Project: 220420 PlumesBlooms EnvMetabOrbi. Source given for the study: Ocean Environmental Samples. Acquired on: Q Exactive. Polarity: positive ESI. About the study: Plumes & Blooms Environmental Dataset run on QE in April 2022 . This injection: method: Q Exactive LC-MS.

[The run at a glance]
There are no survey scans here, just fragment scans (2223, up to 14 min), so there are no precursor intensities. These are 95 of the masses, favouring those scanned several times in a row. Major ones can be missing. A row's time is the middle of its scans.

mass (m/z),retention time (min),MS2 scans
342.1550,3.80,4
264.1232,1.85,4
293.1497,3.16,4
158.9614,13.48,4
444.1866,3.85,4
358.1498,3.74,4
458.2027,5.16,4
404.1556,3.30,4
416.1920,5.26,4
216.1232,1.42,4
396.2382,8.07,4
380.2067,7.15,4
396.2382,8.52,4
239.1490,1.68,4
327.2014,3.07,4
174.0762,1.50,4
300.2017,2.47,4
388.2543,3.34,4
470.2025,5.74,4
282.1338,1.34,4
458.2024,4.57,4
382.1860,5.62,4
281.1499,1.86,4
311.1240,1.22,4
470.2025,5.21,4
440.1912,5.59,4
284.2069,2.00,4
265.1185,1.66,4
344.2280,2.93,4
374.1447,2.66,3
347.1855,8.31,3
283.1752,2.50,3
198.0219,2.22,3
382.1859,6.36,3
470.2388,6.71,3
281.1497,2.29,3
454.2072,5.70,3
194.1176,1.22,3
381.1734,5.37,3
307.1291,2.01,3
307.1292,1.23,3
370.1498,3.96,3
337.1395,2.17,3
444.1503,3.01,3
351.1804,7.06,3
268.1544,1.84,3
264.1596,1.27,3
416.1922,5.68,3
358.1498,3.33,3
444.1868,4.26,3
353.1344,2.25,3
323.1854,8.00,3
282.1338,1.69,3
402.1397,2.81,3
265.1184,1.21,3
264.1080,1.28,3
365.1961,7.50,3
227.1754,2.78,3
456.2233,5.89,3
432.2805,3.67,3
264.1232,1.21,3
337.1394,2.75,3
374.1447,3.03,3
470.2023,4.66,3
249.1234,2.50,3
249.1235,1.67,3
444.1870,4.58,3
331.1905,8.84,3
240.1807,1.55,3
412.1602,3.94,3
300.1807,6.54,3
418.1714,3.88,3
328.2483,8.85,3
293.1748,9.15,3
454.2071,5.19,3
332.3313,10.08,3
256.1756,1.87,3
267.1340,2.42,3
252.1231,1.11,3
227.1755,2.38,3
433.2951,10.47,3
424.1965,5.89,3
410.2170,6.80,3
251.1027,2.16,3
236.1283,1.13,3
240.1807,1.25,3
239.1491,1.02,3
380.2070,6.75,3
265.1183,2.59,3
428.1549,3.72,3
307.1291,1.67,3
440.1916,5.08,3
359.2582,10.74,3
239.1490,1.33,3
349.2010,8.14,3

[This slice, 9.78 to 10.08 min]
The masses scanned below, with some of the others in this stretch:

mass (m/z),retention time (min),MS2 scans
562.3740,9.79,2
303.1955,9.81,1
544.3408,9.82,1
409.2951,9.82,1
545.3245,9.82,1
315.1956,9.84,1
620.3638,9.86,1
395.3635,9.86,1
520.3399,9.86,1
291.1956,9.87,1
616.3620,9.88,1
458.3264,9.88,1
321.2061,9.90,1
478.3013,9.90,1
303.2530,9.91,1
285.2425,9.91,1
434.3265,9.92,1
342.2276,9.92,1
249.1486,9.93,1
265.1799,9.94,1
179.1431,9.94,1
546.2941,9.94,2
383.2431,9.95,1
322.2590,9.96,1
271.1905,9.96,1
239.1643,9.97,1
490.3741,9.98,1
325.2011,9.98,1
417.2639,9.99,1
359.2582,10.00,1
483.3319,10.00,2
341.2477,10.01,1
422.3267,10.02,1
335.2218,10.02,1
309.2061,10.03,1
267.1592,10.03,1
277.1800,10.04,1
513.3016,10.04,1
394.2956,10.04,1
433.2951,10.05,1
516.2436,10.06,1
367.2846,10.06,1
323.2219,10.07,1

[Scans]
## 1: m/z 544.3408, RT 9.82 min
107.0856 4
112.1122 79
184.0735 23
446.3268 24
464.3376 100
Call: Ion formula C28H51NO7P+; adduct and structure open. Confidence 0.95. Class: Glycerophospholipids.
Peak assignments:
- m/z 446.3268 C27H44NO4+
- m/z 184.0735 C5H15NO4P+
- m/z 112.1122 C7H14N+
- m/z 107.0856 C8H11+

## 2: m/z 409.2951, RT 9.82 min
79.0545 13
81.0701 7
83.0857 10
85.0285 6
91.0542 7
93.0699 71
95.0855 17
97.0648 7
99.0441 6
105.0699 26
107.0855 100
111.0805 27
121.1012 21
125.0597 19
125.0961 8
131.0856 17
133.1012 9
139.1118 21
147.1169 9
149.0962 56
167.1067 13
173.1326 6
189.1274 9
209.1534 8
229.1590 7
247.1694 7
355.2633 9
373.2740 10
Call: Ion formula C24H41O5+; adduct and structure open. Confidence 1.00.
Peak assignments:
- m/z 373.2740 C24H37O3+
- m/z 355.2633 C24H35O2+
- m/z 247.1694 C16H23O2+
- m/z 209.1534 C13H21O2+
- m/z 189.1274 C13H17O+
- m/z 173.1326 C13H17+
- m/z 167.1067 C10H15O2+
- m/z 149.0962 C10H13O+
- m/z 147.1169 C11H15+
- m/z 139.1118 C9H15O+
- m/z 131.0856 C10H11+
- m/z 125.0961 C8H13O+
- m/z 125.0597 C7H9O2+
- m/z 111.0805 C7H11O+
- m/z 107.0855 C8H11+
- m/z 105.0699 C8H9+
- m/z 99.0441 C5H7O2+
- m/z 97.0648 C6H9O+
- m/z 95.0855 C7H11+
- m/z 93.0699 C7H9+
- m/z 91.0542 C7H7+
- m/z 85.0285 C4H5O2+
- m/z 83.0857 C6H11+
- m/z 81.0701 C6H9+
- m/z 79.0545 C6H7+

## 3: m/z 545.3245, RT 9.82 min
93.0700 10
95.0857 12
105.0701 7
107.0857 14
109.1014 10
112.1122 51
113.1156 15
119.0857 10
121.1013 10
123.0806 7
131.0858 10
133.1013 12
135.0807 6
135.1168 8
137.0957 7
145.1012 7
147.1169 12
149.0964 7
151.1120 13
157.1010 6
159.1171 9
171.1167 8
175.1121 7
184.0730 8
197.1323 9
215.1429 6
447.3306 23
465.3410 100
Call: Fragments with one fitting formula: 171.1167 C13H15+, 157.1010 C12H13+, 151.1120 C10H15O+, 149.0964 C10H13O+, 147.1169 C11H15+, 135.1168 C10H15+, 131.0858 C10H11+, 123.0806 C8H11O+, 119.0857 C9H11+, 112.1122 C7H14N+, 109.1014 C8H13+, 107.0857 C8H11+, 105.0701 C8H9+, 95.0857 C7H11+, 93.0700 C7H9+. Formula: undetermined. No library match.

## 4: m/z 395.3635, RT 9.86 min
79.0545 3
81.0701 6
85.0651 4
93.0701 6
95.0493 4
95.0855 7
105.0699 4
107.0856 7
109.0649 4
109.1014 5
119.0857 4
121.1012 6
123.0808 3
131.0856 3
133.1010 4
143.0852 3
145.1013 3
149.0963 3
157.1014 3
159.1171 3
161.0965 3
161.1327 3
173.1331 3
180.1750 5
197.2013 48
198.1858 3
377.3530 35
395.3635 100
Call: Ion formula probably C24H47N2O2+. Confidence 0.87.
Peak assignments:
- m/z 395.3635 precursor
- m/z 377.3530 C24H45N2O+
- m/z 198.1858 C12H24NO+
- m/z 197.2013 C12H25N2+
- m/z 180.1750 C12H22N+
- m/z 173.1331 C13H17+
- m/z 161.1327 C12H17+
- m/z 161.0965 C11H13O+
- m/z 157.1014 C12H13+
- m/z 149.0963 C10H13O+
- m/z 143.0852 C11H11+
- m/z 131.0856 C10H11+
- m/z 123.0808 C8H11O+
- m/z 119.0857 C9H11+
- m/z 109.1014 C8H13+
- m/z 109.0649 C7H9O+
- m/z 107.0856 C8H11+
- m/z 105.0699 C8H9+
- m/z 95.0855 C7H11+
- m/z 95.0493 C6H7O+
- m/z 93.0701 C7H9+
- m/z 85.0651 C5H9O+
- m/z 81.0701 C6H9+
- m/z 79.0545 C6H7+

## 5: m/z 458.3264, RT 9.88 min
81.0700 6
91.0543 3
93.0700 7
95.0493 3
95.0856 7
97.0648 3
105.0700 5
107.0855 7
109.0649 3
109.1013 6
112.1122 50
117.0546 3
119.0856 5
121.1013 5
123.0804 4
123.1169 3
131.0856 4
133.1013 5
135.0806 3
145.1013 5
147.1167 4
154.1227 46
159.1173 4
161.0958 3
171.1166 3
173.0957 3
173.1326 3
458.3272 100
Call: Ion formula C28H44NO4+; adduct and structure open. Confidence 0.99.
Peak assignments:
- m/z 458.3272 precursor
- m/z 173.1326 C13H17+
- m/z 173.0957 C12H13O+
- m/z 171.1166 C13H15+
- m/z 161.0958 C11H13O+
- m/z 154.1227 C9H16NO+
- m/z 147.1167 C11H15+
- m/z 131.0856 C10H11+
- m/z 123.1169 C9H15+
- m/z 123.0804 C8H11O+
- m/z 119.0856 C9H11+
- m/z 117.0546 C5H9O3+
- m/z 112.1122 C7H14N+
- m/z 109.1013 C8H13+
- m/z 109.0649 C7H9O+
- m/z 107.0855 C8H11+
- m/z 105.0700 C8H9+
- m/z 97.0648 C6H9O+
- m/z 95.0856 C7H11+
- m/z 95.0493 C6H7O+
- m/z 93.0700 C7H9+
- m/z 91.0543 C7H7+
- m/z 81.0700 C6H9+

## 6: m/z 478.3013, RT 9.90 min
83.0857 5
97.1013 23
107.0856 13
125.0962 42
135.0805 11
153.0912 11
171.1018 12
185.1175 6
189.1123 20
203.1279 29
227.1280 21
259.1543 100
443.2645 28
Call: Ion formula probably C23H44NO9+.
Peak assignments:
- m/z 443.2645 C23H39O8+
- m/z 259.1543 C13H23O5+
- m/z 227.1280 C12H19O4+
- m/z 203.1279 C10H19O4+
- m/z 189.1123 C9H17O4+
- m/z 185.1175 C10H17O3+
- m/z 171.1018 C9H15O3+
- m/z 153.0912 C9H13O2+
- m/z 125.0962 C8H13O+
- m/z 107.0856 C8H11+
- m/z 97.1013 C7H13+
- m/z 83.0857 C6H11+

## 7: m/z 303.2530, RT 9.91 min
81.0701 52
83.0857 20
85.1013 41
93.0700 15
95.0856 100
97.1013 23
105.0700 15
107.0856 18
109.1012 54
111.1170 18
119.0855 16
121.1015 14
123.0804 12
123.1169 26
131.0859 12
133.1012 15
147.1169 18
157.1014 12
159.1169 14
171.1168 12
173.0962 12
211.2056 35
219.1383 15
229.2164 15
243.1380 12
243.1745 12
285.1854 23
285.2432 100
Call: Tentatively the lipid MG 14:0 (C17H34O4, [M+H]+). Confidence 0.63.
Peak assignments:
- m/z 285.2432 C17H33O3+
- m/z 229.2164 C14H29O2+
- m/z 211.2056 C14H27O+
- m/z 147.1169 C11H15+
- m/z 131.0859 C10H11+
- m/z 123.1169 C9H15+
- m/z 123.0804 C8H11O+
- m/z 119.0855 C9H11+
- m/z 111.1170 C8H15+
- m/z 109.1012 C8H13+
- m/z 107.0856 C8H11+
- m/z 105.0700 C8H9+
- m/z 97.1013 C7H13+
- m/z 95.0856 C7H11+
- m/z 93.0700 C7H9+
- m/z 85.1013 C6H13+
- m/z 83.0857 C6H11+
- m/z 81.0701 C6H9+

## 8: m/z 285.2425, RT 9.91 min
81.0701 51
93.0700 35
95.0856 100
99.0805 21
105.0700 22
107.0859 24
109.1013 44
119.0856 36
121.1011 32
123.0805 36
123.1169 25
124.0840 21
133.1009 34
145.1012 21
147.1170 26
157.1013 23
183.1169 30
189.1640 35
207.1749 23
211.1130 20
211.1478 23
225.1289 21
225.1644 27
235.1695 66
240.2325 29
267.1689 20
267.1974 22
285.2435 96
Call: Appears at about the same time as scan 7, and the two masses fit one molecule, C17H34O4, as [M+H]+ there and [M+H-H2O]+ here. That would make the ion C17H33O3+.
Peak assignments:
- m/z 285.2435 precursor
- m/z 207.1749 C14H23O+
- m/z 189.1640 C14H21+
- m/z 147.1170 C11H15+
- m/z 123.1169 C9H15+
- m/z 123.0805 C8H11O+
- m/z 119.0856 C9H11+
- m/z 109.1013 C8H13+
- m/z 107.0859 C8H11+
- m/z 105.0700 C8H9+
- m/z 99.0805 C6H11O+
- m/z 95.0856 C7H11+
- m/z 93.0700 C7H9+
- m/z 81.0701 C6H9+

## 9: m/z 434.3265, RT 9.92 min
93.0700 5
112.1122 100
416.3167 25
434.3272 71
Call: Ion formula C26H44NO4+; adduct and structure open. Confidence 1.00. Class: Steroids and steroid derivatives.
Peak assignments:
- m/z 434.3272 precursor
- m/z 416.3167 C26H42NO3+
- m/z 112.1122 C7H14N+
- m/z 93.0700 C7H9+

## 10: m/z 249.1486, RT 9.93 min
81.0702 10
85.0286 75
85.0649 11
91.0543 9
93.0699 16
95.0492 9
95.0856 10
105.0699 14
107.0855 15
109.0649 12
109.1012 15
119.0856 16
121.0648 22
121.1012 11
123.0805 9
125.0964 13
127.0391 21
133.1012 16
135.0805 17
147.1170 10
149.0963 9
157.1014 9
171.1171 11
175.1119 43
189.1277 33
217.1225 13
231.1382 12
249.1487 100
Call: Ion formula C15H21O3+; adduct and structure open. A better scan would help confirm this. Confidence 0.98.
Peak assignments:
- m/z 249.1487 precursor
- m/z 231.1382 C15H19O2+
- m/z 217.1225 C14H17O2+
- m/z 189.1277 C13H17O+
- m/z 175.1119 C12H15O+
- m/z 171.1171 C13H15+
- m/z 157.1014 C12H13+
- m/z 149.0963 C10H13O+
- m/z 147.1170 C11H15+
- m/z 127.0391 C6H7O3+
- m/z 125.0964 C8H13O+
- m/z 123.0805 C8H11O+
- m/z 121.0648 C8H9O+
- m/z 119.0856 C9H11+
- m/z 109.1012 C8H13+
- m/z 109.0649 C7H9O+
- m/z 107.0855 C8H11+
- m/z 105.0699 C8H9+
- m/z 95.0856 C7H11+
- m/z 95.0492 C6H7O+
- m/z 93.0699 C7H9+
- m/z 91.0543 C7H7+
- m/z 85.0649 C5H9O+
- m/z 85.0286 C4H5O2+
- m/z 81.0702 C6H9+

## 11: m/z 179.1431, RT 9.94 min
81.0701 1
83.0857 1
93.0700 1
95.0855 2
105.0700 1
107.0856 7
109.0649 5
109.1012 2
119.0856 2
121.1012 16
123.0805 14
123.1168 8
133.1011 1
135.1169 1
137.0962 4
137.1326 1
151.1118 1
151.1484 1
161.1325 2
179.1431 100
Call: Ion formula C12H19O+; adduct and structure open. May be an in-source fragment. Confidence 1.00.
Peak assignments:
- m/z 179.1431 precursor
- m/z 161.1325 C12H17+
- m/z 151.1484 C11H19+
- m/z 151.1118 C10H15O+
- m/z 137.1326 C10H17+
- m/z 137.0962 C9H13O+
- m/z 135.1169 C10H15+
- m/z 123.1168 C9H15+
- m/z 123.0805 C8H11O+
- m/z 119.0856 C9H11+
- m/z 109.1012 C8H13+
- m/z 109.0649 C7H9O+
- m/z 107.0856 C8H11+
- m/z 105.0700 C8H9+
- m/z 95.0855 C7H11+
- m/z 93.0700 C7H9+
- m/z 83.0857 C6H11+
- m/z 81.0701 C6H9+

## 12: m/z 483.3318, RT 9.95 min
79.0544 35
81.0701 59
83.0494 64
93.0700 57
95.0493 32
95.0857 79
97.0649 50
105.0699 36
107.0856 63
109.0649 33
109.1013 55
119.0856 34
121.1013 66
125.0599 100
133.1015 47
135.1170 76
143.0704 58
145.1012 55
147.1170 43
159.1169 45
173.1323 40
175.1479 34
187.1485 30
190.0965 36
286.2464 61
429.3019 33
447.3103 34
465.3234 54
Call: Ion formula C27H47O7+; adduct and structure open. Confidence 0.99.
Peak assignments:
- m/z 447.3103 C27H43O5+
- m/z 187.1485 C14H19+
- m/z 175.1479 C13H19+
- m/z 173.1323 C13H17+
- m/z 147.1170 C11H15+
- m/z 143.0704 C7H11O3+
- m/z 135.1170 C10H15+
- m/z 125.0599 C7H9O2+
- m/z 119.0856 C9H11+
- m/z 109.1013 C8H13+
- m/z 109.0649 C7H9O+
- m/z 107.0856 C8H11+
- m/z 105.0699 C8H9+
- m/z 97.0649 C6H9O+
- m/z 95.0857 C7H11+
- m/z 95.0493 C6H7O+
- m/z 93.0700 C7H9+
- m/z 83.0494 C5H7O+
- m/z 81.0701 C6H9+
- m/z 79.0544 C6H7+

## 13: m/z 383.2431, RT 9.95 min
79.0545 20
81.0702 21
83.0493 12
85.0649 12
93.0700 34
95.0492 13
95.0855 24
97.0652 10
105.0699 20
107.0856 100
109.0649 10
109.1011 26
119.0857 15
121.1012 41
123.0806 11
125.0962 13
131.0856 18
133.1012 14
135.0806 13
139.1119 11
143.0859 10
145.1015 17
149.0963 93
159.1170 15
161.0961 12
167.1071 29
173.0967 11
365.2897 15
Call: Likely formula C21H34O6 ([M+H]+, ion C21H35O6+). Confidence 0.72.
Peak assignments:
- m/z 173.0967 C12H13O+
- m/z 167.1071 C10H15O2+
- m/z 161.0961 C11H13O+
- m/z 149.0963 C10H13O+
- m/z 143.0859 C11H11+
- m/z 139.1119 C9H15O+
- m/z 131.0856 C10H11+
- m/z 125.0962 C8H13O+
- m/z 123.0806 C8H11O+
- m/z 119.0857 C9H11+
- m/z 109.1011 C8H13+
- m/z 109.0649 C7H9O+
- m/z 107.0856 C8H11+
- m/z 105.0699 C8H9+
- m/z 97.0652 C6H9O+
- m/z 95.0855 C7H11+
- m/z 95.0492 C6H7O+
- m/z 93.0700 C7H9+
- m/z 85.0649 C5H9O+
- m/z 83.0493 C5H7O+
- m/z 81.0702 C6H9+
- m/z 79.0545 C6H7+

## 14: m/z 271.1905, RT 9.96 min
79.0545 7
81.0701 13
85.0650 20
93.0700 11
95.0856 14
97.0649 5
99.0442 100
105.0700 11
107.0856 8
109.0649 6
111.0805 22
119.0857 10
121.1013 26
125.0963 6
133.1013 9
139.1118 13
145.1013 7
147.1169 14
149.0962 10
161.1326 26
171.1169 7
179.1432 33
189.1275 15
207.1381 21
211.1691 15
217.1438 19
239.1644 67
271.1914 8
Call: Likely formula C15H26O4 ([M+H]+, ion C15H27O4+). Confidence 0.88.
Peak assignments:
- m/z 271.1914 precursor
- m/z 239.1644 C14H23O3+
- m/z 217.1438 C11H21O4+
- m/z 211.1691 C13H23O2+
- m/z 207.1381 C13H19O2+
- m/z 189.1275 C13H17O+
- m/z 179.1432 C12H19O+
- m/z 171.1169 C13H15+
- m/z 161.1326 C12H17+
- m/z 149.0962 C10H13O+
- m/z 147.1169 C11H15+
- m/z 139.1118 C9H15O+
- m/z 125.0963 C8H13O+
- m/z 119.0857 C9H11+
- m/z 111.0805 C7H11O+
- m/z 109.0649 C7H9O+
- m/z 107.0856 C8H11+
- m/z 105.0700 C8H9+
- m/z 99.0442 C5H7O2+
- m/z 97.0649 C6H9O+
- m/z 95.0856 C7H11+
- m/z 93.0700 C7H9+
- m/z 85.0650 C5H9O+
- m/z 81.0701 C6H9+
- m/z 79.0545 C6H7+

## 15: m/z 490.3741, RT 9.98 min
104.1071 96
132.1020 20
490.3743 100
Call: [M+H]+ of C26H51NO7; probably LDGCC 16:0, CCCCCCCCCCCCCCCC(=O)OCC(O)COC(OCC[N+](C)(C)C)C(=O)[O-] or a near isomer. Confidence 0.84.
Peak assignments:
- m/z 490.3743 precursor
- m/z 132.1020 C6H14NO2+
- m/z 104.1071 C5H14NO+

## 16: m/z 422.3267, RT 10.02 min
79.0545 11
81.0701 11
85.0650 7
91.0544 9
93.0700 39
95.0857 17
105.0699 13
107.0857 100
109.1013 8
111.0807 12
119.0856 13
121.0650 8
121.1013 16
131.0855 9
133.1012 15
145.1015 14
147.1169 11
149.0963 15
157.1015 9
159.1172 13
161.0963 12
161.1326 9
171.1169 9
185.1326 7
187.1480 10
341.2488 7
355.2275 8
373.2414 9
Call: Ion formula C25H44NO4+; adduct and structure open. Confidence 0.99. Class: Prenol lipids.
Peak assignments:
- m/z 341.2488 C23H33O2+
- m/z 187.1480 C14H19+
- m/z 185.1326 C14H17+
- m/z 171.1169 C13H15+
- m/z 161.1326 C12H17+
- m/z 161.0963 C11H13O+
- m/z 157.1015 C12H13+
- m/z 149.0963 C10H13O+
- m/z 147.1169 C11H15+
- m/z 131.0855 C10H11+
- m/z 121.0650 C8H9O+
- m/z 119.0856 C9H11+
- m/z 111.0807 C7H11O+
- m/z 109.1013 C8H13+
- m/z 107.0857 C8H11+
- m/z 105.0699 C8H9+
- m/z 95.0857 C7H11+
- m/z 93.0700 C7H9+
- m/z 91.0544 C7H7+
- m/z 85.0650 C5H9O+
- m/z 81.0701 C6H9+
- m/z 79.0545 C6H7+

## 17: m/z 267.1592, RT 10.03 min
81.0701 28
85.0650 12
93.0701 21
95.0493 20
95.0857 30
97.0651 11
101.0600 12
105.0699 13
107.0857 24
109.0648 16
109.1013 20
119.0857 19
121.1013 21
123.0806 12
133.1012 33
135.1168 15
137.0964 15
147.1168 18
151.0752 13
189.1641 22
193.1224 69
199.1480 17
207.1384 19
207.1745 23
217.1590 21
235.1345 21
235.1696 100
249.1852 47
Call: Likely formula C15H22O4 ([M+H]+, ion C15H23O4+). Confidence 0.96.
Peak assignments:
- m/z 207.1384 C13H19O2+
- m/z 193.1224 C12H17O2+
- m/z 189.1641 C14H21+
- m/z 151.0752 C9H11O2+
- m/z 147.1168 C11H15+
- m/z 137.0964 C9H13O+
- m/z 135.1168 C10H15+
- m/z 123.0806 C8H11O+
- m/z 119.0857 C9H11+
- m/z 109.1013 C8H13+
- m/z 109.0648 C7H9O+
- m/z 107.0857 C8H11+
- m/z 105.0699 C8H9+
- m/z 101.0600 C5H9O2+
- m/z 97.0651 C6H9O+
- m/z 95.0857 C7H11+
- m/z 95.0493 C6H7O+
- m/z 93.0701 C7H9+
- m/z 85.0650 C5H9O+
- m/z 81.0701 C6H9+

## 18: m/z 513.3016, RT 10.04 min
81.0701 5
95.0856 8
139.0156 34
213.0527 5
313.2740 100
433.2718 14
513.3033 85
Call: Fragments with one fitting formula: 95.0856 C7H11+, 81.0701 C6H9+. Formula: undetermined. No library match.

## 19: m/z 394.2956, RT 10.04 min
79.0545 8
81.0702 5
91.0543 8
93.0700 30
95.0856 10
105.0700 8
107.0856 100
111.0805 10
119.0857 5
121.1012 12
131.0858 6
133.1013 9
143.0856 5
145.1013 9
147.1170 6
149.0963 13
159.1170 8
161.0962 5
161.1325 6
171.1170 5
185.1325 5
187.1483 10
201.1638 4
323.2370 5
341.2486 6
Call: Ion formula C23H40NO4+; adduct and structure open. Confidence 1.00.
Peak assignments:
- m/z 341.2486 C23H33O2+
- m/z 323.2370 C23H31O+
- m/z 201.1638 C15H21+
- m/z 187.1483 C14H19+
- m/z 185.1325 C14H17+
- m/z 171.1170 C13H15+
- m/z 161.1325 C12H17+
- m/z 161.0962 C11H13O+
- m/z 149.0963 C10H13O+
- m/z 147.1170 C11H15+
- m/z 143.0856 C11H11+
- m/z 131.0858 C10H11+
- m/z 119.0857 C9H11+
- m/z 111.0805 C7H11O+
- m/z 107.0856 C8H11+
- m/z 105.0700 C8H9+
- m/z 95.0856 C7H11+
- m/z 93.0700 C7H9+
- m/z 91.0543 C7H7+
- m/z 81.0702 C6H9+
- m/z 79.0545 C6H7+

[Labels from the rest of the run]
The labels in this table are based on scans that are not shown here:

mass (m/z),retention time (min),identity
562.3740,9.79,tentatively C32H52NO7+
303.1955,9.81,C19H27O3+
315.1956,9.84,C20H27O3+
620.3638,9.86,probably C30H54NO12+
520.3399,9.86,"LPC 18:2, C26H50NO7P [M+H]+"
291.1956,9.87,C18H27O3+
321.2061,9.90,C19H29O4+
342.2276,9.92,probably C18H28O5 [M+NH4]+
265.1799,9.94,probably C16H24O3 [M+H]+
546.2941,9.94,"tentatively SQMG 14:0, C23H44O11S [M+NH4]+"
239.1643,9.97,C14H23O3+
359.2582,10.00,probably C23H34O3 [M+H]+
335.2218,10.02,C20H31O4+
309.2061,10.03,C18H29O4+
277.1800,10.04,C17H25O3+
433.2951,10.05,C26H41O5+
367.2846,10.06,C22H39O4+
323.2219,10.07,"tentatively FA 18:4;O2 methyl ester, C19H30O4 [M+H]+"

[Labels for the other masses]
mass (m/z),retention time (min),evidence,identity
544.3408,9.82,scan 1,C28H51NO7P+
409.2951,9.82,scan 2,C24H41O5+
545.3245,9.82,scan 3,unlabelled
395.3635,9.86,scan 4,tentatively C24H47N2O2+
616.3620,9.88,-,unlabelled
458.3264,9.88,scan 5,C28H44NO4+
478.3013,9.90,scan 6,tentatively C23H44NO9+
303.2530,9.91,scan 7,"tentatively MG 14:0, C17H34O4 [M+H]+"
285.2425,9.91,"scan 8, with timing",probably [M+H-H2O]+ of the molecule that gives 303.2530 (tentatively MG 14:0)
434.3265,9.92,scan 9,C26H44NO4+
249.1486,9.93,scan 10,probably C15H21O3+
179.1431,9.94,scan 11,C12H19O+
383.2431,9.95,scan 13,probably C21H34O6 [M+H]+
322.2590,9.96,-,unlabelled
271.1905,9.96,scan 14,probably C15H26O4 [M+H]+
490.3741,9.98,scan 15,"likely LDGCC 16:0 or an isomer, C26H51NO7 [M+H]+"
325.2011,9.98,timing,probably [M+H]+ of the molecule that gives 342.2276 (C18H28O5)
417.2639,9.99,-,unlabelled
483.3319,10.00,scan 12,C27H47O7+
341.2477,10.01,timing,probably [M+H-H2O]+ of the molecule that gives 359.2582 (C23H34O3)
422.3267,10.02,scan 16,C25H44NO4+
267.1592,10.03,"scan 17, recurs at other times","probably C15H22O4 [M+H]+ (perhaps background, or a peak's tail)"
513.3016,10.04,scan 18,unlabelled
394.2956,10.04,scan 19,C23H40NO4+
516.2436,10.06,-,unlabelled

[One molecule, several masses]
- At 9.91 min, 2 masses probably come from one molecule, tentatively MG 14:0 (C17H34O4): 303.2530 [M+H]+ and 285.2425 [M+H-H2O]+.
- At 9.92 min, 2 masses probably come from one molecule, C18H28O5: 342.2276 [M+NH4]+ and 325.2011 [M+H]+.
- At 10.00 min, 2 masses probably come from one molecule, C23H34O3: 359.2582 [M+H]+ and 341.2477 [M+H-H2O]+.